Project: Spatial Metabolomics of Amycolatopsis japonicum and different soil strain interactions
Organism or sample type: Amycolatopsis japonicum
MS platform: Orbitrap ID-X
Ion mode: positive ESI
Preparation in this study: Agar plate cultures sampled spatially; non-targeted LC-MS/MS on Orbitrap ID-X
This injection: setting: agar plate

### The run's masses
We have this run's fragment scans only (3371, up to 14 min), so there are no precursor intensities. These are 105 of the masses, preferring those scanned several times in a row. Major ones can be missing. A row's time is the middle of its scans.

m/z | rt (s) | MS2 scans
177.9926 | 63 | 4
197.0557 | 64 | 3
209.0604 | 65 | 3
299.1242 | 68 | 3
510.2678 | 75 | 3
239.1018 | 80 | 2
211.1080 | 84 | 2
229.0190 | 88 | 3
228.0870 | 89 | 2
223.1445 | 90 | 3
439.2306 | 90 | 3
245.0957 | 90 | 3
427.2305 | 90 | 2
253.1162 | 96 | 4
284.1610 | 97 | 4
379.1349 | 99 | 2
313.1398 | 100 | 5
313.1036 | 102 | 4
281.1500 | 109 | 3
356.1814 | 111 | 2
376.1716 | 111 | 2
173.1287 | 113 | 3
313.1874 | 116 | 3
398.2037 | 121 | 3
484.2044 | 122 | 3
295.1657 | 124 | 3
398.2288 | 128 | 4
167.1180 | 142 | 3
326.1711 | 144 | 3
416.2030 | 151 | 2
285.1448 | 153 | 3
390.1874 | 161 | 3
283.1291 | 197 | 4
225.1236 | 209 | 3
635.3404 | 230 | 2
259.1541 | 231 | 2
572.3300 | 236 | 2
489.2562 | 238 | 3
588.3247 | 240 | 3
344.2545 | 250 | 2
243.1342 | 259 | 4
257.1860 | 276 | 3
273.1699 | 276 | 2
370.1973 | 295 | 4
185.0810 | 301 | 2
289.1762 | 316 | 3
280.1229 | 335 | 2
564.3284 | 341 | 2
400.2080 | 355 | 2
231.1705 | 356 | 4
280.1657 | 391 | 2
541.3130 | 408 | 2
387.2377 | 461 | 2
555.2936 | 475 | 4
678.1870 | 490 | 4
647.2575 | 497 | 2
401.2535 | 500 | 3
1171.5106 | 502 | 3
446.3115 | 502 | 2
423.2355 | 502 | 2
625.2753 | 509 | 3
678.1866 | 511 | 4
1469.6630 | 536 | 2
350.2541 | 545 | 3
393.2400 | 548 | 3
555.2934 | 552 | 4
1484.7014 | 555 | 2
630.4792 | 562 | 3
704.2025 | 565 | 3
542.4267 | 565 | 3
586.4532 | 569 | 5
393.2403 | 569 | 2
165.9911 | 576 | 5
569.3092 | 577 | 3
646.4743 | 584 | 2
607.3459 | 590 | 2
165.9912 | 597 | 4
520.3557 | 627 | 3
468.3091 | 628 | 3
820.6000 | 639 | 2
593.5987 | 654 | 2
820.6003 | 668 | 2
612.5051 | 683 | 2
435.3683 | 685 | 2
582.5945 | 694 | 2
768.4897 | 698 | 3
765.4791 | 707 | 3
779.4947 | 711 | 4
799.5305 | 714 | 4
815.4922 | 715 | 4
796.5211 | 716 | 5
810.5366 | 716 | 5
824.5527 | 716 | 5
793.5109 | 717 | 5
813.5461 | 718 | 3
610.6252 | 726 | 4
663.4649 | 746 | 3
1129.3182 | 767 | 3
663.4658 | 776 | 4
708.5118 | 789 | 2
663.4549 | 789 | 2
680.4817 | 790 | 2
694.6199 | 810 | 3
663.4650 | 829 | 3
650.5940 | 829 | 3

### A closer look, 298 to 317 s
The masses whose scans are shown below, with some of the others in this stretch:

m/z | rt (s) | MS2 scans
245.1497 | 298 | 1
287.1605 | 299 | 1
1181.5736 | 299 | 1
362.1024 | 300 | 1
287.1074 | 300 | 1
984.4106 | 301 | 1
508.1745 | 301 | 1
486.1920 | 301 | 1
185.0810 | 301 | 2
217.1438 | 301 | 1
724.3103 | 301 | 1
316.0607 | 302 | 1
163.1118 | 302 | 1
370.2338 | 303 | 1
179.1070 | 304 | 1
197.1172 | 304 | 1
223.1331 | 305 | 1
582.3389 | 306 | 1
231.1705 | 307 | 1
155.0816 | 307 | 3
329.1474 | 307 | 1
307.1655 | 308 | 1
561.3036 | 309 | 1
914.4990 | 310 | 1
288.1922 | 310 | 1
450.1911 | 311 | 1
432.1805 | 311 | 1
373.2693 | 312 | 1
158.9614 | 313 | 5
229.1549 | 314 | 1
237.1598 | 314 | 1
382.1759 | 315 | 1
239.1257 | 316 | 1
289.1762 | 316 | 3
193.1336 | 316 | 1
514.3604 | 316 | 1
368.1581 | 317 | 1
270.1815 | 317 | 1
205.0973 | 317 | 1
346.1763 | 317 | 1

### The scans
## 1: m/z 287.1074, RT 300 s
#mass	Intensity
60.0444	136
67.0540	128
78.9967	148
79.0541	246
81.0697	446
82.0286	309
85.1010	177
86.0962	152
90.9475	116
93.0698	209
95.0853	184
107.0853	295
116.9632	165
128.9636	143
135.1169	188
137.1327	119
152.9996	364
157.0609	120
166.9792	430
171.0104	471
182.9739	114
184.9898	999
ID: Fragments with one fitting formula: 157.0609 C6H9N2O3+, 137.1327 C10H17+, 135.1169 C10H15+, 107.0853 C8H11+, 95.0853 C7H11+, 93.0698 C7H9+, 86.0962 C5H12N+, 85.1010 C6H13+, 82.0286 C4H4NO+, 81.0697 C6H9+, 79.0541 C6H7+, 67.0540 C5H7+, 60.0444 C2H6NO+. Possible markers: 86.0962 (leucine or isoleucine immonium).

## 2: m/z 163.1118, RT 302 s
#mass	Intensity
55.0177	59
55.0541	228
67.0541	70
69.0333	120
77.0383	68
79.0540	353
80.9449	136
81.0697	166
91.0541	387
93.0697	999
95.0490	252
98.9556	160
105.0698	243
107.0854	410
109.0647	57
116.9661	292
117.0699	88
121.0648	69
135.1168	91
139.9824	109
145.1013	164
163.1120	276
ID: Composition C11H15O+; not identified further.
Peaks: 163.1120 precursor | 145.1013 C11H13+ loss of H2O | 135.1168 C10H15+ loss of CO | 121.0648 C8H9O+ loss of C3H6 | 117.0699 C9H9+ loss of C2H6O | 109.0647 C7H9O+ loss of C4H6 | 107.0854 C8H11+ loss of C3H4O | 105.0698 C8H9+ loss of C3H6O | 95.0490 C6H7O+ loss of C5H8 | 93.0697 C7H9+ loss of C4H6O | 91.0541 C7H7+ loss of C4H8O | 81.0697 C6H9+ loss of C5H6O | 79.0540 C6H7+ loss of C5H8O | 77.0383 C6H5+ loss of C5H10O | 69.0333 C4H5O+ loss of C7H10 | 67.0541 C5H7+ loss of C6H8O | 55.0541 C4H7+ loss of C7H8O | 55.0177 C3H3O+ loss of C8H12

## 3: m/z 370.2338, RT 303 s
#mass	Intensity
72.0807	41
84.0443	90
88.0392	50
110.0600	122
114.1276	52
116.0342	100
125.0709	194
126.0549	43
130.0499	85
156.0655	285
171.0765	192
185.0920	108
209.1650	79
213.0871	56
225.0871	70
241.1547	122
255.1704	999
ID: Tentative composition C18H32N3O5+.
Peaks: 255.1704 C13H23N2O3+ loss of C5H9NO2 | 241.1547 C12H21N2O3+ loss of C6H11NO2 | 225.0871 C10H13N2O4+ loss of C8H19NO | 213.0871 C9H13N2O4+ loss of C9H19NO | 209.1650 C12H21N2O+ loss of C6H11NO4 | 185.0920 C8H13N2O3+ loss of C10H19NO2 | 171.0765 C7H11N2O3+ loss of C11H21NO2 | 156.0655 C7H10NO3+ | 130.0499 C5H8NO3+ | 126.0549 C6H8NO2+ | 125.0709 C6H9N2O+ | 116.0342 C4H6NO3+ | 114.1276 C7H16N+ | 110.0600 C6H8NO+ | 88.0392 C3H6NO2+ | 84.0443 C4H6NO+ | 72.0807 C4H10N+

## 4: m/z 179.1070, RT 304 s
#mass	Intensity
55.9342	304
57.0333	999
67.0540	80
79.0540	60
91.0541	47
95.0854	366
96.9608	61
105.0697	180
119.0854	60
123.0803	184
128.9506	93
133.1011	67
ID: Composition C11H15O2+; not identified further.
Peaks: 133.1011 C10H13+ loss of CH2O2 | 123.0803 C8H11O+ loss of C3H4O | 119.0854 C9H11+ loss of C2H4O2 | 105.0697 C8H9+ loss of C3H6O2 | 95.0854 C7H11+ loss of C4H4O2 | 91.0541 C7H7+ loss of C4H8O2 | 79.0540 C6H7+ loss of C5H8O2 | 67.0540 C5H7+ loss of C6H8O2 | 57.0333 C3H5O+ loss of C8H10O

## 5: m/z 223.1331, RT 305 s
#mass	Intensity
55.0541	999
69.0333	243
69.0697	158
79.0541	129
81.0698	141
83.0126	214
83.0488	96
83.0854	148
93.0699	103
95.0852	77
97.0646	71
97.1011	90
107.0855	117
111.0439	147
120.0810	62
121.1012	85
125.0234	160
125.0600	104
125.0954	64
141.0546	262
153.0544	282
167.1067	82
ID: Composition C13H19O3+; not identified further.
Peaks: 167.1067 C10H15O2+ loss of C3H4O | 153.0544 C8H9O3+ loss of C5H10 | 141.0546 C7H9O3+ loss of C6H10 | 125.0954 C8H13O+ loss of C5H6O2 | 125.0600 C7H9O2+ loss of C6H10O | 125.0234 C6H5O3+ loss of C7H14 | 121.1012 C9H13+ loss of C4H6O3 | 111.0439 C6H7O2+ loss of C7H12O | 107.0855 C8H11+ loss of C5H8O3 | 97.1011 C7H13+ loss of C6H6O3 | 97.0646 C6H9O+ loss of C7H10O2 | 95.0852 C7H11+ loss of C6H8O3 | 93.0699 C7H9+ loss of C6H10O3 | 83.0854 C6H11+ loss of C7H8O3 | 83.0488 C5H7O+ loss of C8H12O2 | 83.0126 C4H3O2+ loss of C9H16O | 81.0698 C6H9+ loss of C7H10O3 | 79.0541 C6H7+ loss of C7H12O3 | 69.0697 C5H9+ loss of C8H10O3 | 69.0333 C4H5O+ loss of C9H14O2 | 55.0541 C4H7+ loss of C9H12O3

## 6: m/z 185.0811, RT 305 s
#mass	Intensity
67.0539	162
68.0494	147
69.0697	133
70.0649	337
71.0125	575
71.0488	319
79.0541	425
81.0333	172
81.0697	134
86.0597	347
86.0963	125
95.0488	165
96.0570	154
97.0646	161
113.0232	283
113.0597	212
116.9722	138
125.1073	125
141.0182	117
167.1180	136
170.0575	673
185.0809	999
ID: Fragments with one fitting formula: 141.0182 C6H5O4+, 113.0597 C6H9O2+, 113.0232 C5H5O3+, 97.0646 C6H9O+, 95.0488 C6H7O+, 81.0697 C6H9+, 81.0333 C5H5O+, 79.0541 C6H7+, 71.0488 C4H7O+, 71.0125 C3H3O2+, 69.0697 C5H9+, 68.0494 C4H6N+, 67.0539 C5H7+.

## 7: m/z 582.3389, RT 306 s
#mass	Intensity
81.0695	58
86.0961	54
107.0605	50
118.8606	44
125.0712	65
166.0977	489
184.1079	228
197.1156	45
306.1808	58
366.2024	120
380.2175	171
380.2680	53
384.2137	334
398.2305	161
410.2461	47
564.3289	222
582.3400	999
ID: Neutral losses: H2O to 564.3289. Ranked ion formulas (unconfirmed): C29H48N3O9+ 0.57. If right, neutral C29H47N3O9, [M+H]+. If C29H48N3O9+: fragments: 564.3289 C29H46N3O8+, 384.2137 C18H30N3O6+, 380.2175 C19H30N3O5+, 366.2024 C18H28N3O5+, 306.1808 C16H24N3O3+, 184.1079 C8H14N3O2+, 166.0977 C8H12N3O+, 125.0712 C6H9N2O+, 107.0605 C6H7N2+, 86.0961 C5H12N+, 81.0695 C6H9+.

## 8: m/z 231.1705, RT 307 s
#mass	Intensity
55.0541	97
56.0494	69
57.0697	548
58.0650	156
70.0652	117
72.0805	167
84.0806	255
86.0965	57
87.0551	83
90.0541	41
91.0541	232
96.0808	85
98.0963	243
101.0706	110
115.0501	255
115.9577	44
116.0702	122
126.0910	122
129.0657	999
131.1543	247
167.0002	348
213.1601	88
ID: Composition C11H23N2O3+; not identified further.
Peaks: 213.1601 C11H21N2O2+ loss of H2O | 131.1543 C7H19N2+ loss of C4H4O3 | 129.0657 C5H9N2O2+ loss of C6H14O | 126.0910 C7H12NO+ loss of C4H11NO2 | 116.0702 C5H10NO2+ loss of C6H13NO | 115.0501 C4H7N2O2+ loss of C7H16O | 101.0706 C4H9N2O+ loss of C7H14O2 | 98.0963 C6H12N+ loss of C5H11NO3 | 96.0808 C6H10N+ loss of C5H13NO3 | 91.0541 C7H7+ | 90.0541 C3H8NO2+ loss of C8H15NO | 87.0551 C3H7N2O+ loss of C8H16O2 | 86.0965 C5H12N+ loss of C6H11NO3 | 84.0806 C5H10N+ loss of C6H13NO3 | 72.0805 C4H10N+ loss of C7H13NO3 | 70.0652 C4H8N+ loss of C7H15NO3 | 58.0650 C3H8N+ loss of C8H15NO3 | 57.0697 C4H9+ loss of C7H14N2O3 | 56.0494 C3H6N+ loss of C8H17NO3 | 55.0541 C4H7+ loss of C7H16N2O3

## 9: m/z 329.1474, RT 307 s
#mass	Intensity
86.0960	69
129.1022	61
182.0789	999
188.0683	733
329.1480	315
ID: Likely formula C16H22N2O4 ([M+Na]+, ion C16H22N2NaO4+).
Ranked candidates for C16H22N2O4 [M+Na]+: 28% Acetyl-valyl-phenylalanine, CC(=O)NC(C(=O)NC(Cc1ccccc1)C(=O)O)C(C)C | 72% something else
Peaks: 329.1480 precursor | 188.0683 C9H11NNaO2+ loss of C7H11NO2 | 182.0789 C7H13NNaO3+ loss of C9H9NO | 129.1022 C6H13N2O+ | 86.0960 C5H12N+

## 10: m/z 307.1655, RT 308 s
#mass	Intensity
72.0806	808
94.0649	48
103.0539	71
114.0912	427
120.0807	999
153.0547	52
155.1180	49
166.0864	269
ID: Comes out with scan 9, and the two masses fit one molecule, C16H22N2O4, as [M+Na]+ there and [M+H]+ here. Tentatively Acetyl-valyl-phenylalanine, CC(=O)NC(C(=O)NC(Cc1ccccc1)C(=O)O)C(C)C or a related isomer (C16H22N2O4, [M+H]+).
Peaks: 166.0864 C9H12NO2+ loss of C7H11NO2 | 155.1180 C8H15N2O+ loss of C8H8O3 | 153.0547 C8H9O3+ loss of C8H14N2O | 120.0807 C8H10N+ loss of C8H13NO4 | 114.0912 C6H12NO+ loss of C10H11NO3 | 103.0539 C8H7+ | 94.0649 C6H8N+ | 72.0806 C4H10N+

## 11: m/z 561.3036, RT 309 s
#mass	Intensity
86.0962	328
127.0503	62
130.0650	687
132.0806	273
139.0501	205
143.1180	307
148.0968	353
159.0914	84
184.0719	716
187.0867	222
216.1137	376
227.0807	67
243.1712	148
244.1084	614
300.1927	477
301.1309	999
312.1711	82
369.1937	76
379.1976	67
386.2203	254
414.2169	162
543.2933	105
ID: Neutral losses: H2O to 543.2933. Fragments with one fitting formula: 159.0914 C10H11N2+, 148.0968 C6H14NO3+, 143.1180 C7H15N2O+, 139.0501 C6H7N2O2+, 132.0806 C9H10N+, 130.0650 C9H8N+, 127.0503 C5H7N2O2+, 86.0962 C5H12N+. Possible markers: 130.0650 (indole methylene). Ranked ion formulas (unconfirmed): C27H41N6O7+ 0.17.

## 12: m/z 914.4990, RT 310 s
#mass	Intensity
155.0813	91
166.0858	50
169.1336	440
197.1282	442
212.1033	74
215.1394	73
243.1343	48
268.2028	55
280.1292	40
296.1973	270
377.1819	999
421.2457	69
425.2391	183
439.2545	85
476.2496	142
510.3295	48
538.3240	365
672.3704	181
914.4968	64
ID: Fragments with one fitting formula: 169.1336 C9H17N2O+, 155.0813 C7H11N2O2+.

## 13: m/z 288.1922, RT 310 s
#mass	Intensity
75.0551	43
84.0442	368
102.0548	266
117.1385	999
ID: Tentative composition C13H26N3O4+.
Peaks: 117.1385 C6H17N2+ loss of C7H9NO4 | 102.0548 C4H8NO2+ loss of C9H18N2O2 | 84.0442 C4H6NO+ | 75.0551 C2H7N2O+

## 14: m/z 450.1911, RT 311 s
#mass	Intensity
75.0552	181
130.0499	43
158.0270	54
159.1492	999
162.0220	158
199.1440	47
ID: Fragments with one fitting formula: 159.1492 C8H19N2O+, 75.0552 C2H7N2O+. Ranked ion formulas (unconfirmed): C18H32N3O8S+ 0.48.

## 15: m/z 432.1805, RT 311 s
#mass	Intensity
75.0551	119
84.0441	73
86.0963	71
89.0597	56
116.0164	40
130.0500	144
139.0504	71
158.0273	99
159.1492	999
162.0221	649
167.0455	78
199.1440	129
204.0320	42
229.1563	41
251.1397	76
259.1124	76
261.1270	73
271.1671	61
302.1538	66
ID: Ranked ion formulas (unconfirmed): C18H30N3O7S+ 0.52. If right, neutral C18H29N3O7S, [M+H]+. If C18H30N3O7S+: fragments: 302.1538 C13H24N3O3S+, 261.1270 C11H21N2O3S+, 251.1397 C13H19N2O3+, 204.0320 C7H10NO4S+, 199.1440 C10H19N2O2+, 167.0455 C7H7N2O3+, 162.0221 C5H8NO3S+, 159.1492 C8H19N2O+, 158.0273 C6H8NO2S+, 139.0504 C6H7N2O2+, 130.0500 C5H8NO3+, 116.0164 C4H6NOS+, 89.0597 C4H9O2+, 86.0963 C5H12N+, 84.0441 C4H6NO+, 75.0551 C2H7N2O+.

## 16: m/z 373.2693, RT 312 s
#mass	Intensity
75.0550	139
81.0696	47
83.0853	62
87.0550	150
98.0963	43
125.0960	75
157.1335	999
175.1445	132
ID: Likely formula C19H36N2O5 ([M+H]+, ion C19H37N2O5+). Likely class: Carboxylic acids and derivatives.
Peaks: 175.1445 C8H19N2O2+ loss of C11H18O3 | 157.1335 C8H17N2O+ | 125.0960 C8H13O+ | 98.0963 C6H12N+ | 87.0550 C3H7N2O+ | 83.0853 C6H11+ | 81.0696 C6H9+ | 75.0550 C2H7N2O+

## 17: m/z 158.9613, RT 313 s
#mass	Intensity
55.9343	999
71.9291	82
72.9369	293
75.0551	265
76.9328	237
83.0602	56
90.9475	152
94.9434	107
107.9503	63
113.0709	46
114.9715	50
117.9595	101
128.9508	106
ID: Likely salt cluster ion.

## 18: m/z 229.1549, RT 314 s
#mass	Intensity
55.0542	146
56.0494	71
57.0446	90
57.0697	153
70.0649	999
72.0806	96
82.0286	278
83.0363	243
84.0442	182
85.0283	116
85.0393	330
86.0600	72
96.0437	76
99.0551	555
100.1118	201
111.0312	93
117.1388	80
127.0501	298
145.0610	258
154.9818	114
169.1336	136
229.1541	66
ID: Likely formula C11H20N2O3 ([M+H]+, ion C11H21N2O3+).
Peaks: 229.1541 precursor | 169.1336 C9H17N2O+ loss of C2H4O2 | 145.0610 C5H9N2O3+ loss of C6H12 | 127.0501 C5H7N2O2+ loss of C6H14O | 117.1388 C6H17N2+ loss of C5H4O3 | 100.1118 C6H14N+ loss of C5H7NO3 | 99.0551 C4H7N2O+ loss of C7H14O2 | 96.0437 C5H6NO+ loss of C6H15NO2 | 86.0600 C4H8NO+ loss of C7H13NO2 | 85.0393 C3H5N2O+ loss of C8H16O2 | 85.0283 C4H5O2+ loss of C7H16N2O | 84.0442 C4H6NO+ loss of C7H15NO2 | 82.0286 C4H4NO+ loss of C7H17NO2 | 72.0806 C4H10N+ loss of C7H11NO3 | 70.0649 C4H8N+ loss of C7H13NO3 | 57.0697 C4H9+ loss of C7H12N2O3 | 57.0446 C2H5N2+ loss of C9H16O3 | 56.0494 C3H6N+ loss of C8H15NO3 | 55.0542 C4H7+ loss of C7H14N2O3

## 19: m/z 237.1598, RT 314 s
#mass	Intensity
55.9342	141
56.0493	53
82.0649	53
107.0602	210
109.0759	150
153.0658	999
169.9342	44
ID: Likely formula C13H20N2O2 ([M+H]+, ion C13H21N2O2+).
Peaks: 153.0658 C7H9N2O2+ loss of C6H12 | 109.0759 C6H9N2+ loss of C7H12O2 | 107.0602 C6H7N2+ loss of C7H14O2 | 82.0649 C5H8N+ loss of C8H13NO2 | 56.0493 C3H6N+ loss of C10H15NO2

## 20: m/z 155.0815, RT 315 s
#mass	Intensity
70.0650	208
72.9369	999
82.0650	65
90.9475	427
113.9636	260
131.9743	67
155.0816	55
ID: Tentative composition C7H11N2O2+. Some main peaks are unassigned, so the spectrum may be mixed.

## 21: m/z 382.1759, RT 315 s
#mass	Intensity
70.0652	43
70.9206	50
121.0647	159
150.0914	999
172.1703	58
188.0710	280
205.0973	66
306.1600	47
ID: Likely formula C21H23N3O4 ([M+H]+, ion C21H24N3O4+). Likely class: Carboxylic acids and derivatives.
Ranked candidates for C21H23N3O4 [M+H]+: 19% COc1ccc(CC(N)C(=O)NC(Cc2c[nH]c3ccccc23)C(=O)O)cc1 (in silico) | 5% CNC(Cc1ccc(O)cc1)C(=O)NC(Cc1c[nH]c2ccccc12)C(=O)O (in silico) | 76% something else
Peaks: 306.1600 C19H20N3O+ loss of C2H4O3 | 205.0973 C11H13N2O2+ loss of C10H11NO2 | 188.0710 C11H10NO2+ loss of C10H14N2O2 | 150.0914 C9H12NO+ | 121.0647 C8H9O+ | 70.0652 C4H8N+

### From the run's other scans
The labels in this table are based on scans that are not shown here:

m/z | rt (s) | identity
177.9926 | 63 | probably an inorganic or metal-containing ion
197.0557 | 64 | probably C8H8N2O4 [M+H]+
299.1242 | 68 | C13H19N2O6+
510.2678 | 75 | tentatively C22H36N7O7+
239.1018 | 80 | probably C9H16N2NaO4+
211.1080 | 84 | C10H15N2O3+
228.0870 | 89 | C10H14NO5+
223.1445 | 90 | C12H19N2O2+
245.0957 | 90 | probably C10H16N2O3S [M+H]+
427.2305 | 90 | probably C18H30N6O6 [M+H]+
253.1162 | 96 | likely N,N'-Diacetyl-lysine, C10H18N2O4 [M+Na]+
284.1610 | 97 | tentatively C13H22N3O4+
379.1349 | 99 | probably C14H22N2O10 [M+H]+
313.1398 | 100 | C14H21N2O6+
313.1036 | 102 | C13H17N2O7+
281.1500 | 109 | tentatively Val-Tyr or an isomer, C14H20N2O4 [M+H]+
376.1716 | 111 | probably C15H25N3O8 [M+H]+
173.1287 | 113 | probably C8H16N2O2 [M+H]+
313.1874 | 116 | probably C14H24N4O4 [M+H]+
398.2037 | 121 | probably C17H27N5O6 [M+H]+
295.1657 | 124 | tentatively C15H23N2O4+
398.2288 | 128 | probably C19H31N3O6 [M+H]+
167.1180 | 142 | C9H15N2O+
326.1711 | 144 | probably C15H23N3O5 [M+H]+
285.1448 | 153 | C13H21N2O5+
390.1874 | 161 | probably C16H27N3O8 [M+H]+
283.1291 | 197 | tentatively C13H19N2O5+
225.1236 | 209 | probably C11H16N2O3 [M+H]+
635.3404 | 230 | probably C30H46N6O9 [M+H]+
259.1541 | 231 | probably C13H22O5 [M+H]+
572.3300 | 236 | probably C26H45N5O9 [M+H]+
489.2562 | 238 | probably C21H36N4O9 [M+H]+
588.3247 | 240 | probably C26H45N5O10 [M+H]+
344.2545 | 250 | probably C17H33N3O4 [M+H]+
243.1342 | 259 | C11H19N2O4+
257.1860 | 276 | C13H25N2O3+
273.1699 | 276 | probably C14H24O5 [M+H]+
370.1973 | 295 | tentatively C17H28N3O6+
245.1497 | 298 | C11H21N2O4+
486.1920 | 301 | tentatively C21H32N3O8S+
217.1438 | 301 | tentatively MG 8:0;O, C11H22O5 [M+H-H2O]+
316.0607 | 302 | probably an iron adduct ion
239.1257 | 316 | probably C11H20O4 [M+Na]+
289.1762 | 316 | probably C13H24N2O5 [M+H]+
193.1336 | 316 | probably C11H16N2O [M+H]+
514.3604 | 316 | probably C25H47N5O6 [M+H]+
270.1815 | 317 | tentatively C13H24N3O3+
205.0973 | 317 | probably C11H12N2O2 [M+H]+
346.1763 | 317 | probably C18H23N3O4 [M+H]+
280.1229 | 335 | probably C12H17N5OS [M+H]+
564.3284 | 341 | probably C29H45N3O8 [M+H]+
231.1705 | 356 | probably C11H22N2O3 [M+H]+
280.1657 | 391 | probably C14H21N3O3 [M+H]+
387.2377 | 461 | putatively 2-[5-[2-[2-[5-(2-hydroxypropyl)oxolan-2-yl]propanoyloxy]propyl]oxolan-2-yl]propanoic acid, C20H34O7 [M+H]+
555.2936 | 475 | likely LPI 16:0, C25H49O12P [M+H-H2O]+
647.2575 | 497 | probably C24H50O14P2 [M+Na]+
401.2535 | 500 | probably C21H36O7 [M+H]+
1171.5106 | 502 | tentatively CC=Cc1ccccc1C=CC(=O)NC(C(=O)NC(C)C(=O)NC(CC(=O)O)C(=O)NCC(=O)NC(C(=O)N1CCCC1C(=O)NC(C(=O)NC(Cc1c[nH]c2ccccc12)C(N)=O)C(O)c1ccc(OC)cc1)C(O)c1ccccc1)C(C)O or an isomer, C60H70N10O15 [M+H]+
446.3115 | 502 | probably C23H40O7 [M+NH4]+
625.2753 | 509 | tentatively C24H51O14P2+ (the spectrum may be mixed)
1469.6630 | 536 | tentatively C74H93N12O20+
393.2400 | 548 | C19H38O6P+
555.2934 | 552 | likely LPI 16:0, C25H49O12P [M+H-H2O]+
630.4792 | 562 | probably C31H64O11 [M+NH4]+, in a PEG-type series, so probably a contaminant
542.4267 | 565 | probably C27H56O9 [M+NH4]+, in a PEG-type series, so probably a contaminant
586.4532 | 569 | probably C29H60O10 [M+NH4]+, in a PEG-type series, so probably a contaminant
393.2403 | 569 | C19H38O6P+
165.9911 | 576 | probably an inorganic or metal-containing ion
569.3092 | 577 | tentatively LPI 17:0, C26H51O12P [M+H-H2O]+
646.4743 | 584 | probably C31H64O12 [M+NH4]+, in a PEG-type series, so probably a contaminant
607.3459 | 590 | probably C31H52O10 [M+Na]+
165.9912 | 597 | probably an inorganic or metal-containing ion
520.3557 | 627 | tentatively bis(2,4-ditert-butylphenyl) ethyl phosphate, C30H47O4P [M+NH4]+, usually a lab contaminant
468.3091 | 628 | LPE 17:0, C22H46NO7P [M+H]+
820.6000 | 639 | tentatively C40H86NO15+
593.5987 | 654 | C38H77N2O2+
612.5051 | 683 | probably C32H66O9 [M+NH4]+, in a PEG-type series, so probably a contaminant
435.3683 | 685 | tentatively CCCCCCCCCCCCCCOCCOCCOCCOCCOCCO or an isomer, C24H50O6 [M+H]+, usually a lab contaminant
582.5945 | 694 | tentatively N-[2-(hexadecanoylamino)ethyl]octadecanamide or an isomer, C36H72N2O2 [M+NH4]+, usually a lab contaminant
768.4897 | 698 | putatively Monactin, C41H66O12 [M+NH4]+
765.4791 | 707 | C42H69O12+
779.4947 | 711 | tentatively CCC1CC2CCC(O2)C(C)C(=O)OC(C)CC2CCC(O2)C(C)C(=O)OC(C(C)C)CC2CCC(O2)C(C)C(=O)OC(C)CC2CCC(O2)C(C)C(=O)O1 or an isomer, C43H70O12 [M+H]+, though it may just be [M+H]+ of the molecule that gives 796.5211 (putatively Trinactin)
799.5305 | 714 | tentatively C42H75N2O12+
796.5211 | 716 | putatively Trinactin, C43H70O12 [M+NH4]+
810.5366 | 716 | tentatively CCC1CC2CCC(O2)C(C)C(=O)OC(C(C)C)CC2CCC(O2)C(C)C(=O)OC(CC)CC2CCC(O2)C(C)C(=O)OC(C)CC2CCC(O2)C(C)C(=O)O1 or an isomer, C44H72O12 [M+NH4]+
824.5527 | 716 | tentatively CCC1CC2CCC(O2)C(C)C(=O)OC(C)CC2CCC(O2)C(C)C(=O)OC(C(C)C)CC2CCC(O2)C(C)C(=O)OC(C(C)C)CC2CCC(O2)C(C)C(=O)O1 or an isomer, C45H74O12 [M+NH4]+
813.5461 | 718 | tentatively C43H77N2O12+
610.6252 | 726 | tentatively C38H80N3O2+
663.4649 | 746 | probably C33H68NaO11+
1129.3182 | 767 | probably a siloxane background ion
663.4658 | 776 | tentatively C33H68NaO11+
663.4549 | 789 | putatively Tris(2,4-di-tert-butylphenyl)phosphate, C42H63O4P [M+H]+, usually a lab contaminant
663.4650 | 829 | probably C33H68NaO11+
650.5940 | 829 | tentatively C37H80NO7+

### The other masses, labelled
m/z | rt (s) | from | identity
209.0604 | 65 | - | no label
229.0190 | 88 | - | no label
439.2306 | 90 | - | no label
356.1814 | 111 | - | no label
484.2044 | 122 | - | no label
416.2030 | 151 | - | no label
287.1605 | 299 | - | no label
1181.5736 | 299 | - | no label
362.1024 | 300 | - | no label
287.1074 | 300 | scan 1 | no label
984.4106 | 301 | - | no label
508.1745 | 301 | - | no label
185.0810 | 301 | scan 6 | no label
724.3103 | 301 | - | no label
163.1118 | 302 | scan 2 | C11H15O+
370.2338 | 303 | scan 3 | tentatively C18H32N3O5+
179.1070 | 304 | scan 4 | C11H15O2+
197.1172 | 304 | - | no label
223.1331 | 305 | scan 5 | C13H19O3+
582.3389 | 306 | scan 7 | no label
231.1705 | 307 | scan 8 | C11H23N2O3+
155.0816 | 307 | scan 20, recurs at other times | tentatively C7H11N2O2+ (the spectrum may be mixed) (perhaps background, or a peak's tail)
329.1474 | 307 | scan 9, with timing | probably [M+Na]+ of the molecule that gives 307.1655 (tentatively Acetyl-valyl-phenylalanine or an isomer)
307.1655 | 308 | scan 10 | tentatively Acetyl-valyl-phenylalanine or an isomer, C16H22N2O4 [M+H]+
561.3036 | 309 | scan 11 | no label
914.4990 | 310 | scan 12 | no label
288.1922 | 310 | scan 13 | tentatively C13H26N3O4+
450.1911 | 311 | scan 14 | no label
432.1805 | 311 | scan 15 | no label
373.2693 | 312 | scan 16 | probably C19H36N2O5 [M+H]+
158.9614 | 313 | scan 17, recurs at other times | probably a salt cluster ion (perhaps background, or a peak's tail)
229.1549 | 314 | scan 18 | probably C11H20N2O3 [M+H]+
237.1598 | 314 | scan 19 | probably C13H20N2O2 [M+H]+
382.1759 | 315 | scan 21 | probably C21H23N3O4 [M+H]+
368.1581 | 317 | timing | probably [M+Na]+ of the molecule that gives 346.1763 (C18H23N3O4)
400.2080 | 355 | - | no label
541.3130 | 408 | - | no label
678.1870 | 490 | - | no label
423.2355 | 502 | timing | probably [M+Na]+ of the molecule that gives 401.2535 (C21H36O7)
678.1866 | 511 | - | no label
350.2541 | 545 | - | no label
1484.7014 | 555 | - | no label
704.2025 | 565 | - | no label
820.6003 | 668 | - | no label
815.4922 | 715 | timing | probably [M+Na]+ of the molecule that gives 810.5366 (C44H72O12)
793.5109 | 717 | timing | probably [M+H]+ of the molecule that gives 810.5366 (C44H72O12)
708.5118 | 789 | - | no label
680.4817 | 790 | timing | probably [M+NH4]+ of the molecule that gives 663.4549 (putatively Tris(2,4-di-tert-butylphenyl)phosphate), usually a lab contaminant
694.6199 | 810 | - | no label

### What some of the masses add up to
- At 308 s, 2 masses probably come from one molecule, tentatively Acetyl-valyl-phenylalanine or an isomer (C16H22N2O4): 307.1655 [M+H]+ and 329.1474 [M+Na]+.
- At 317 s, 2 masses probably come from one molecule, C18H23N3O4: 346.1763 [M+H]+ and 368.1581 [M+Na]+.
- At 500 s, 2 masses probably come from one molecule, C21H36O7: 401.2535 [M+H]+ and 423.2355 [M+Na]+.
- At 716 s, 3 masses probably come from one molecule, tentatively CCC1CC2CCC(O2)C(C)C(=O)OC(C(C)C)CC2CCC(O2)C(C)C(=O)OC(CC)CC2CCC(O2)C(C)C(=O)OC(C)CC2CCC(O2)C(C)C(=O)O1 or an isomer (C44H72O12): 810.5366 [M+NH4]+, 793.5109 [M+H]+ and 815.4922 [M+Na]+.
- At 789 s, 2 masses probably come from one molecule, putatively Tris(2,4-di-tert-butylphenyl)phosphate (C42H63O4P), usually a lab contaminant: 663.4549 [M+H]+ and 680.4817 [M+NH4]+.